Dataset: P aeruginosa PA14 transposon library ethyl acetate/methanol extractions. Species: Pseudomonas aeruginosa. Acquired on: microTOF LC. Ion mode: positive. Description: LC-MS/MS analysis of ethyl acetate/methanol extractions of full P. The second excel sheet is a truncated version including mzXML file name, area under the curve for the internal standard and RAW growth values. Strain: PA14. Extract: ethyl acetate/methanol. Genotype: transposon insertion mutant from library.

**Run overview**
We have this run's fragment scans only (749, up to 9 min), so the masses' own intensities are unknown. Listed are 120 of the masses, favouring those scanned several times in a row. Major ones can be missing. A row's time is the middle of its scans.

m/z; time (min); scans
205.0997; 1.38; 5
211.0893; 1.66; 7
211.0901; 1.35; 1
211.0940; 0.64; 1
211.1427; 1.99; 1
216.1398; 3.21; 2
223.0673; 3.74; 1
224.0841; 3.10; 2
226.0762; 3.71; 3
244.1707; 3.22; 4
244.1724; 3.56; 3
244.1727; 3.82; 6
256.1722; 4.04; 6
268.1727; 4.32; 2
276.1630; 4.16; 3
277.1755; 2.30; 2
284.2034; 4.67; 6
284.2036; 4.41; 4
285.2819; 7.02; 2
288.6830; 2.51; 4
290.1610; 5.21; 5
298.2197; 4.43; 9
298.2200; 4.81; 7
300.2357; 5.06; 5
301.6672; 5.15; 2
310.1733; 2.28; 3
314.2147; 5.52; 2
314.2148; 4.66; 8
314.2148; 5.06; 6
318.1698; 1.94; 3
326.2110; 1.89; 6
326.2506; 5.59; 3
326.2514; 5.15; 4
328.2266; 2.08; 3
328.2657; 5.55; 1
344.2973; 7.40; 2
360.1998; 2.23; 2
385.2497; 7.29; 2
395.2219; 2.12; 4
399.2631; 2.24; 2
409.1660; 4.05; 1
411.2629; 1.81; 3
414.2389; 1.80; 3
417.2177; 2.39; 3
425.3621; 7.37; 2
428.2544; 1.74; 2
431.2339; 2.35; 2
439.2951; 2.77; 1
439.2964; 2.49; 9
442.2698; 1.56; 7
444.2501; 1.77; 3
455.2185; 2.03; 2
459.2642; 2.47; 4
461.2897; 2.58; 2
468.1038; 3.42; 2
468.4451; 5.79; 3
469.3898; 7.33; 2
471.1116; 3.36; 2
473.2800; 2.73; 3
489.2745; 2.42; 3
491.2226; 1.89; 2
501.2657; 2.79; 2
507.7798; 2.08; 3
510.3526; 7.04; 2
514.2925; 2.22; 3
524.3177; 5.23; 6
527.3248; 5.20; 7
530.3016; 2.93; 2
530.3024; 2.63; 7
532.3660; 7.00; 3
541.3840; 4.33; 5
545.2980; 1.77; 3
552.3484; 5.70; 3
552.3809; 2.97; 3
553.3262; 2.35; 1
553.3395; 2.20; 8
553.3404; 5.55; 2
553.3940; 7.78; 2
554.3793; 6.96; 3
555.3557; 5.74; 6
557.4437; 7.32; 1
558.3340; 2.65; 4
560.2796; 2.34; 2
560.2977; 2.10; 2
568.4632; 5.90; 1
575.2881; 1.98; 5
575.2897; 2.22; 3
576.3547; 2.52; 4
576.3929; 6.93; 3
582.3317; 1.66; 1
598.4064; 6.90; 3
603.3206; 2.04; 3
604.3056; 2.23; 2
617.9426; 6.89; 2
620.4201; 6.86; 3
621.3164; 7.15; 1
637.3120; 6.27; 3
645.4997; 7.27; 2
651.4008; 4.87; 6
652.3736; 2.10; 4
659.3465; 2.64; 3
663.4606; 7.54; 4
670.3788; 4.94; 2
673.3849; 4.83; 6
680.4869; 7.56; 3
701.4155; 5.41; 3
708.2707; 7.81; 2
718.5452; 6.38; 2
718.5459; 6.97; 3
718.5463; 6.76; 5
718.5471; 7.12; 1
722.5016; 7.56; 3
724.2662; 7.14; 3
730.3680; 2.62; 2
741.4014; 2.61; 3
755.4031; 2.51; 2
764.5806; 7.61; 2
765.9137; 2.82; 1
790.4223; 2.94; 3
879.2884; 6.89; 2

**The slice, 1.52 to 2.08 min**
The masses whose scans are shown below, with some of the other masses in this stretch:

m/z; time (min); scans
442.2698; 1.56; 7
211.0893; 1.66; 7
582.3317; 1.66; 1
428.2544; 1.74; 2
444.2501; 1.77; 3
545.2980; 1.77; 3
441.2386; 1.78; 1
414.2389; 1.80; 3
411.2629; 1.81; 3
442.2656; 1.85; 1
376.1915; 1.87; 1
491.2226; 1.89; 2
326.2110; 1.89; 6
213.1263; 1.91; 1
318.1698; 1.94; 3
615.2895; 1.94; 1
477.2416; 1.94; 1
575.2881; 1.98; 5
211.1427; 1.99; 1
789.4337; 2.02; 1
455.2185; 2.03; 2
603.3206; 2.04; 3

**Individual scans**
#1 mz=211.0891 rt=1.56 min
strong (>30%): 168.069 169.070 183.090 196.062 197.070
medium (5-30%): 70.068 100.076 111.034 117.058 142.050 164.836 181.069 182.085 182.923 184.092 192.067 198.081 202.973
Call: Assigned ions: 197.070 C12H9N2O+, 183.090 C12H11N2+. [M+H]+ of C13H10N2O, probably Pyocyanin, C[n+]1c2ccccc2nc2c([O-])cccc21. (p = 0.87). Class: Diazanaphthalenes.
Candidates for C13H10N2O [M+H]+, with the chance of each:
  87% Pyocyanin, C[n+]1c2ccccc2nc2c([O-])cccc21
  13% other

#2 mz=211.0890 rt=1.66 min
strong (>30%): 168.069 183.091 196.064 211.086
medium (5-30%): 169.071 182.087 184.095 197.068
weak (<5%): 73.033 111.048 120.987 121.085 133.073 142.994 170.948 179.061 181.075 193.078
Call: Assigned product ions: 183.091 C12H11N2+, 181.075 C12H9N2+. [M+H]+ of C13H10N2O, probably Pyocyanin, C[n+]1c2ccccc2nc2c([O-])cccc21. (p = 0.89). Class: Diazanaphthalenes.
Candidates for C13H10N2O [M+H]+, with the chance of each:
  89% Pyocyanin, C[n+]1c2ccccc2nc2c([O-])cccc21
  11% other

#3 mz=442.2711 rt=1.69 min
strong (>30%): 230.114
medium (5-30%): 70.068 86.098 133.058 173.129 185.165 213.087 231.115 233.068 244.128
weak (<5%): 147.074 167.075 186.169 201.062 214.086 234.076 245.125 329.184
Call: Assigned ions: 244.128 C10H18N3O4+, 233.068 C10H9N4O3+, 230.114 C9H16N3O4+, 213.087 C9H13N2O4+. C20H36N5O6+; most likely C20H35N5O6 as [M+H]+. No structure assigned. (p = 0.85).
Candidates for C20H35N5O6 [M+H]+, with the chance of each:
  6% CCC(C)C(N)C(=O)NC(C(=O)N1CCCC1C(=O)NC(CC(N)=O)C(=O)O)C(C)C (in silico)
  4% CC(C)CC(N)C(=O)NC(C(=O)N1CCCC1C(=O)NC(CC(N)=O)C(=O)O)C(C)C (in silico)
  90% other

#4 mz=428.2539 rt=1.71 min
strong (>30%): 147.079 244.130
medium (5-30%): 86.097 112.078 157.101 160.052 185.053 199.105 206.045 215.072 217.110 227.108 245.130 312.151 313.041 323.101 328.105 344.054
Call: C19H34N5O6+; most likely C19H33N5O6 as [M+H]+. No structure assigned. (p = 0.83). Class: Polypeptides. This scan alone may not settle the call.
Candidates for C19H33N5O6 [M+H]+, with the chance of each:
  11% CCC(C)C(NC(=O)C(C)N)C(=O)N1CCCC1C(=O)NC(CCC(N)=O)C(=O)O (in silico)
  7% CC(C)CC(NC(=O)C(C)N)C(=O)N1CCCC1C(=O)NC(CCC(N)=O)C(=O)O (in silico)
  82% other

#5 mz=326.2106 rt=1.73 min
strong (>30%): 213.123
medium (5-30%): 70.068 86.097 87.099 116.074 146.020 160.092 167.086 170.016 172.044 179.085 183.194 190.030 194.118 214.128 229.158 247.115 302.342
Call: C16H28N3O4+; most likely C16H27N3O4 as [M+H]+. No structure assigned. This scan alone may not settle the call. (p = 0.71).
Candidates for C16H27N3O4 [M+H]+, with the chance of each:
  24% Ile-Pro-Pro, CCC(C)C(N)C(=O)N1CCCC1C(=O)N1CCCC1C(=O)O
  23% Leu-Pro-Pro, CC(C)CC(N)C(=O)N1CCCC1C(=O)N1CCCC1C(=O)O
  53% other

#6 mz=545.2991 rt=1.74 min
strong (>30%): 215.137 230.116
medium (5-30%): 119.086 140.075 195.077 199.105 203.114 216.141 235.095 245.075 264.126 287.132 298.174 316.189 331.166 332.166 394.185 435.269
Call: C23H41N6O9+; most likely C23H40N6O9 as [M+H]+. No structure assigned. (p = 0.92). Class: Carboxylic acids and derivatives. This scan alone may not settle the call.
Candidates for C23H40N6O9 [M+H]+, with the chance of each:
  19% CC(C)C(NC(=O)C1CCCN1C(=O)C(NC(=O)C(CCC(N)=O)NC(=O)C(N)C(C)O)C(C)O)C(=O)O (in silico)
  81% other

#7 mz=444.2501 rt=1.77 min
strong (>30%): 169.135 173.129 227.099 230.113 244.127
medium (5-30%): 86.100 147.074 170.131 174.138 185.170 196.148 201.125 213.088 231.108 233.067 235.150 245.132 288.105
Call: Best ion formula, uncertain: C19H34N5O7+. This scan alone may not settle the call. (p = 0.75)

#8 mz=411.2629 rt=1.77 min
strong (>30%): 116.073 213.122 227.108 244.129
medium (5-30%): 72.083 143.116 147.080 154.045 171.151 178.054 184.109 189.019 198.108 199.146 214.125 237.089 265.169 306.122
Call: Best ion formula, uncertain: C20H35N4O5+. This scan alone may not settle the call. (p = 0.61).
Candidates for C20H34N4O5 [M+H]+, with the chance of each:
  23% CC(C)C(N)C(=O)NC(C(=O)N1CCCC1C(=O)N1CCCC1C(=O)O)C(C)C
  5% CC(C)C(N)C(=O)N1CCCC1C(=O)OC(=O)C1CCCN1C(=O)C(N)C(C)C
  72% other

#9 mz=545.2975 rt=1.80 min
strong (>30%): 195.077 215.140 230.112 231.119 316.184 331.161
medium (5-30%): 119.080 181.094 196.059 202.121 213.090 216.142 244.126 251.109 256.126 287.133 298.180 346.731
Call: C23H41N6O9+; most likely C23H40N6O9 as [M+H]+. No structure assigned. This scan alone may not settle the call. (p = 0.84).
Candidates for C23H40N6O9 [M+H]+, with the chance of each:
  15% CC(C)C(NC(=O)C1CCCN1C(=O)C(NC(=O)C(CCC(N)=O)NC(=O)C(N)C(C)O)C(C)O)C(=O)O (in silico)
  85% other

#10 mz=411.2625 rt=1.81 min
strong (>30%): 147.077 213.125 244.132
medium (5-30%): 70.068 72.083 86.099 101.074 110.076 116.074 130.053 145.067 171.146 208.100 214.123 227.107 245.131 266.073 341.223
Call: Assigned ions: 244.132 C10H18N3O4+, 147.077 C5H11N2O3+. [M+H]+ of C20H34N4O5; a weak lead is CC(C)C(N)C(=O)NC(C(=O)N1CCCC1C(=O)N1CCCC1C(=O)O)C(C)C or something close to it. (p = 0.69) Class: Polypeptides.

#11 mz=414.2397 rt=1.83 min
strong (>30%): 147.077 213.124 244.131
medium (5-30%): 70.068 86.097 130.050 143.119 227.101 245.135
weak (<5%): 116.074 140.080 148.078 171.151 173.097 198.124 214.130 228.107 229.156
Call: Best ion formula, uncertain: C18H32N5O6+. This scan alone may not settle the call. (p = 0.58)

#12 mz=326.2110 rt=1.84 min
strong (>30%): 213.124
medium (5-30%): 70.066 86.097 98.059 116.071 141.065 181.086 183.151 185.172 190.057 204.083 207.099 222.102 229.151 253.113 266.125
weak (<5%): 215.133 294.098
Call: Peaks explained: 213.124 C10H17N2O3+, 183.151 C10H19N2O+, 116.071 C5H10NO2+, 86.097 C5H12N+. Best ion formula, uncertain: C16H28N3O4+. (p = 0.58).
Candidates for C16H27N3O4 [M+H]+, with the chance of each:
  38% Ile-Pro-Pro, CCC(C)C(N)C(=O)N1CCCC1C(=O)N1CCCC1C(=O)O
  13% Leu-Pro-Pro, CC(C)CC(N)C(=O)N1CCCC1C(=O)N1CCCC1C(=O)O
  49% other

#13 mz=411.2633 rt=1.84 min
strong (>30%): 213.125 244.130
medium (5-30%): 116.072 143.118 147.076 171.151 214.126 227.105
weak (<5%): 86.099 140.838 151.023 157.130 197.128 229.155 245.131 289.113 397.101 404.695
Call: Peaks explained: 244.130 C10H18N3O4+, 147.076 C5H11N2O3+. [M+H]+ of C20H34N4O5; a weak lead is CC(C)C(N)C(=O)NC(C(=O)N1CCCC1C(=O)N1CCCC1C(=O)O)C(C)C or something close to it. (p = 0.67) Class: Polypeptides.

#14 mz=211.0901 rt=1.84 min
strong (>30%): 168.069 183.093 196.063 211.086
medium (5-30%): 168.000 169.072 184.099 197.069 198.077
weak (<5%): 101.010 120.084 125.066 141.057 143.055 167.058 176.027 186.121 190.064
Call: [M+H]+ of C13H10N2O, probably Pyocyanin, C[n+]1c2ccccc2nc2c([O-])cccc21. (p = 0.88). Class: Diazanaphthalenes.
Candidates for C13H10N2O [M+H]+, with the chance of each:
  88% Pyocyanin, C[n+]1c2ccccc2nc2c([O-])cccc21
  12% other

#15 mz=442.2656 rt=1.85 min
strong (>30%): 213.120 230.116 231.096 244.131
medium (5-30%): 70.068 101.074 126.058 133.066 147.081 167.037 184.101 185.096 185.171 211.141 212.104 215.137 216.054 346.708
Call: Best ion formula, uncertain: C20H36N5O6+. This scan alone may not settle the call. (p = 0.88)

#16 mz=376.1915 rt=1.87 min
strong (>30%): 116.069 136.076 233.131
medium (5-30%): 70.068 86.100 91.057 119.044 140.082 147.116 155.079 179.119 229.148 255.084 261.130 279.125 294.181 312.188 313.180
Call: Best ion formula, uncertain: C19H26N3O5+. This scan alone may not settle the call. (p = 0.66).
Candidates for C19H25N3O5 [M+H]+, with the chance of each:
  24% Pro-Tyr-Pro, O=C(NC(Cc1ccc(O)cc1)C(=O)N1CCCC1C(=O)O)C1CCCN1
  76% other

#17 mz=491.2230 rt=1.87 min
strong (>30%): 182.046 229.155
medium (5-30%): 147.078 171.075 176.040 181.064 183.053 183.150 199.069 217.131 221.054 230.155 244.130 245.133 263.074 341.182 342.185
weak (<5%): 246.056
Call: C20H35N4O8S+; most likely C20H34N4O8S as [M+H]+. No structure assigned. This scan alone may not settle the call. (p = 0.79)

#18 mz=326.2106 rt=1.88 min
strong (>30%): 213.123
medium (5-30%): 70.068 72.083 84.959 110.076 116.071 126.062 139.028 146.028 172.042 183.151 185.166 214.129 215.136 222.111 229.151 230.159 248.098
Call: Assigned product ions: 222.111 C12H16NO3+, 215.136 C10H19N2O3+, 213.123 C10H17N2O3+, 185.166 C10H21N2O+, 183.151 C10H19N2O+, 116.071 C5H10NO2+. Best ion formula, uncertain: C16H28N3O4+. (p = 0.58).
Candidates for C16H27N3O4 [M+H]+, with the chance of each:
  38% Ile-Pro-Pro, CCC(C)C(N)C(=O)N1CCCC1C(=O)N1CCCC1C(=O)O
  13% Leu-Pro-Pro, CC(C)CC(N)C(=O)N1CCCC1C(=O)N1CCCC1C(=O)O
  49% other

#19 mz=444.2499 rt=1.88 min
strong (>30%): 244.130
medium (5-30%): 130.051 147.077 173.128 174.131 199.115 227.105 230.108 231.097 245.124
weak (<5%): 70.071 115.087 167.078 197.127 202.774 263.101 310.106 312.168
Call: C19H34N5O7+; most likely C19H33N5O7 as [M+H]+. No structure assigned. This scan alone may not settle the call. (p = 0.82).
Candidates for C19H33N5O7 [M+H]+, with the chance of each:
  6% CC(C)C(NC(=O)C(N)C(C)O)C(=O)N1CCCC1C(=O)NC(CCC(N)=O)C(=O)O (in silico)
  4% CCC(C)C(NC(=O)C(N)CO)C(=O)N1CCCC1C(=O)NC(CCC(N)=O)C(=O)O (in silico)
  90% other

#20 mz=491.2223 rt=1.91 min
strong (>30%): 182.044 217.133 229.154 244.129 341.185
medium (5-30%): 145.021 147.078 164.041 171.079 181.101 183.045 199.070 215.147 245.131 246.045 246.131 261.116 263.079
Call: C20H35N4O8S+; most likely C20H34N4O8S as [M+H]+. No structure assigned. (p = 0.91) Class: Polypeptides. This scan alone may not settle the call.

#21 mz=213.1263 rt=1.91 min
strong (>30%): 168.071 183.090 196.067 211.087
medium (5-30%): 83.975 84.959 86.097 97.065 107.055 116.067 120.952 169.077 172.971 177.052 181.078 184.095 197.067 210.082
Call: Peaks explained: 97.065 C6H9O+, 86.097 C5H12N+. Best ion formula, uncertain: C10H17N2O3+. Some main peaks are unassigned, so the spectrum may be mixed.

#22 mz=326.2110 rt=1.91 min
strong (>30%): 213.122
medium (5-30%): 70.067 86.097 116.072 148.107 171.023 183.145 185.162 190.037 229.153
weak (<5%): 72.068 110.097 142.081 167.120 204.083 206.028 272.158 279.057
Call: C16H28N3O4+; most likely C16H27N3O4 as [M+H]+. No structure assigned. This scan alone may not settle the call. (p = 0.81).
Candidates for C16H27N3O4 [M+H]+, with the chance of each:
  26% Ile-Pro-Pro, CCC(C)C(N)C(=O)N1CCCC1C(=O)N1CCCC1C(=O)O
  23% Leu-Pro-Pro, CC(C)CC(N)C(=O)N1CCCC1C(=O)N1CCCC1C(=O)O
  4% Pro-Ile-Pro, CCC(C)C(NC(=O)C1CCCN1)C(=O)N1CCCC1C(=O)O
  47% other

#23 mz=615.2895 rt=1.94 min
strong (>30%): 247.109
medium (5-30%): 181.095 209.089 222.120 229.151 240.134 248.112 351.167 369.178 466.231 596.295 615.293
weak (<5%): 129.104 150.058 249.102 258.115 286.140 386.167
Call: C26H43N6O9S+; most likely C26H42N6O9S as [M+H]+. No structure assigned. (p = 0.82). Class: Polypeptides. This scan alone may not settle the call.
Candidates for C26H42N6O9S [M+H]+, with the chance of each:
  19% CSCCC(NC(=O)C1CCCN1C(=O)C(CCC(=O)O)NC(=O)C(CCCCN)NC(=O)C1CCC(=O)N1)C(=O)O (in silico)
  81% other

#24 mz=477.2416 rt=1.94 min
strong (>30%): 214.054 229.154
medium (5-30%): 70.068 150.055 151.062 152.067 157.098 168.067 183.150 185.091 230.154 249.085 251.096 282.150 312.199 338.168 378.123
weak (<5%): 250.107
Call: Peaks explained: 230.154 C15H20NO+, 229.154 C11H21N2O3+, 214.054 C9H12NO3S+, 183.150 C10H19N2O+, 157.098 C7H13N2O2+, 150.055 C8H8NO2+. C20H37N4O7S+; most likely C20H36N4O7S as [M+H]+. No structure assigned. (p = 0.87). Class: Polypeptides.
Candidates for C20H36N4O7S [M+H]+, with the chance of each:
  8% CCC(C)C(NC(=O)C1CCCN1C(=O)C(CCS(C)=O)NC(=O)C(N)C(C)O)C(=O)O (in silico)
  3% CC(C)CC(NC(=O)C1CCCN1C(=O)C(CCS(C)=O)NC(=O)C(N)C(C)O)C(=O)O (in silico)
  89% other

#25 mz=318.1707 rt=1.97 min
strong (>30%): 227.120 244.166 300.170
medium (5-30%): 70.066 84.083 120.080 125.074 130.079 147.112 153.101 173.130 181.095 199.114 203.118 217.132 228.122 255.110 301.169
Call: Best ion formula, uncertain: C18H24NO4+. This scan alone may not settle the call. Some main peaks are unassigned, so the spectrum may be mixed.

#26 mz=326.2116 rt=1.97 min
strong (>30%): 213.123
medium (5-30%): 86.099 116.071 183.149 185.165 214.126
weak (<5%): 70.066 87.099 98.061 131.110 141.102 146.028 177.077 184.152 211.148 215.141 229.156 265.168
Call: Assigned ions: 213.123 C10H17N2O3+, 185.165 C10H21N2O+, 183.149 C10H19N2O+, 116.071 C5H10NO2+. [M+H]+ of C16H27N3O4; a weak lead is Ile-Pro-Pro, CCC(C)C(N)C(=O)N1CCCC1C(=O)N1CCCC1C(=O)O or something close to it. (p = 0.51). Class: Polypeptides.
Candidates for C16H27N3O4 [M+H]+, with the chance of each:
  32% Ile-Pro-Pro, CCC(C)C(N)C(=O)N1CCCC1C(=O)N1CCCC1C(=O)O
  26% Leu-Pro-Pro, CC(C)CC(N)C(=O)N1CCCC1C(=O)N1CCCC1C(=O)O
  42% other

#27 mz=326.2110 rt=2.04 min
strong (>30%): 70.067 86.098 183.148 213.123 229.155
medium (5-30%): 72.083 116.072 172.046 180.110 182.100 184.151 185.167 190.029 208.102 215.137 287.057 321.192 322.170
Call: C16H28N3O4+; most likely C16H27N3O4 as [M+H]+. No structure assigned. This scan alone may not settle the call. (p = 0.71).
Candidates for C16H27N3O4 [M+H]+, with the chance of each:
  23% Ile-Pro-Pro, CCC(C)C(N)C(=O)N1CCCC1C(=O)N1CCCC1C(=O)O
  22% Leu-Pro-Pro, CC(C)CC(N)C(=O)N1CCCC1C(=O)N1CCCC1C(=O)O
  3% Pro-Ile-Pro, CCC(C)C(NC(=O)C1CCCN1)C(=O)N1CCCC1C(=O)O
  52% other

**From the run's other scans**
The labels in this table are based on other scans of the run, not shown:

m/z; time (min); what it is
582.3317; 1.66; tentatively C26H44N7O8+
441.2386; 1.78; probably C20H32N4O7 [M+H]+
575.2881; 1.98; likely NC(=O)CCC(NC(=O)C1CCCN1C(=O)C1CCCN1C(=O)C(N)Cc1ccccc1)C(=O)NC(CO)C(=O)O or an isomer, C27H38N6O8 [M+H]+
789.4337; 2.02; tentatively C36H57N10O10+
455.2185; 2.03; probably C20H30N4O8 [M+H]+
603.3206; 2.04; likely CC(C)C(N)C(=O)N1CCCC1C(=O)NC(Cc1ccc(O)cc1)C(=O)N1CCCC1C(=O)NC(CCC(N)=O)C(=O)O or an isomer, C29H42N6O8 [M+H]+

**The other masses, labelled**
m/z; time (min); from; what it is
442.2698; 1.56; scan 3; probably C20H35N5O6 [M+H]+
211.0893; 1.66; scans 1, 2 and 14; likely Pyocyanin, C13H10N2O [M+H]+
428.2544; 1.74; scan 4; probably C19H33N5O6 [M+H]+
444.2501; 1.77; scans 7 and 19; probably C19H33N5O7 [M+H]+
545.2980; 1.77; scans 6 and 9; probably C23H40N6O9 [M+H]+
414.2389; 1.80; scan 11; tentatively C18H32N5O6+
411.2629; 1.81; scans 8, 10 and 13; tentatively CC(C)C(N)C(=O)NC(C(=O)N1CCCC1C(=O)N1CCCC1C(=O)O)C(C)C or an isomer, C20H34N4O5 [M+H]+
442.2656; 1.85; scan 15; tentatively C20H36N5O6+
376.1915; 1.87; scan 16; tentatively C19H26N3O5+
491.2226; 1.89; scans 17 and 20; probably C20H34N4O8S [M+H]+
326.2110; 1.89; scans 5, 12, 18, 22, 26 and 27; tentatively Ile-Pro-Pro or an isomer, C16H27N3O4 [M+H]+
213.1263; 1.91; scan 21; tentatively C10H17N2O3+ (the spectrum may be mixed)
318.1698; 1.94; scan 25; tentatively C18H24NO4+ (the spectrum may be mixed)
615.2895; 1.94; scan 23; probably C26H42N6O9S [M+H]+
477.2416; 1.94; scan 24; probably C20H36N4O7S [M+H]+
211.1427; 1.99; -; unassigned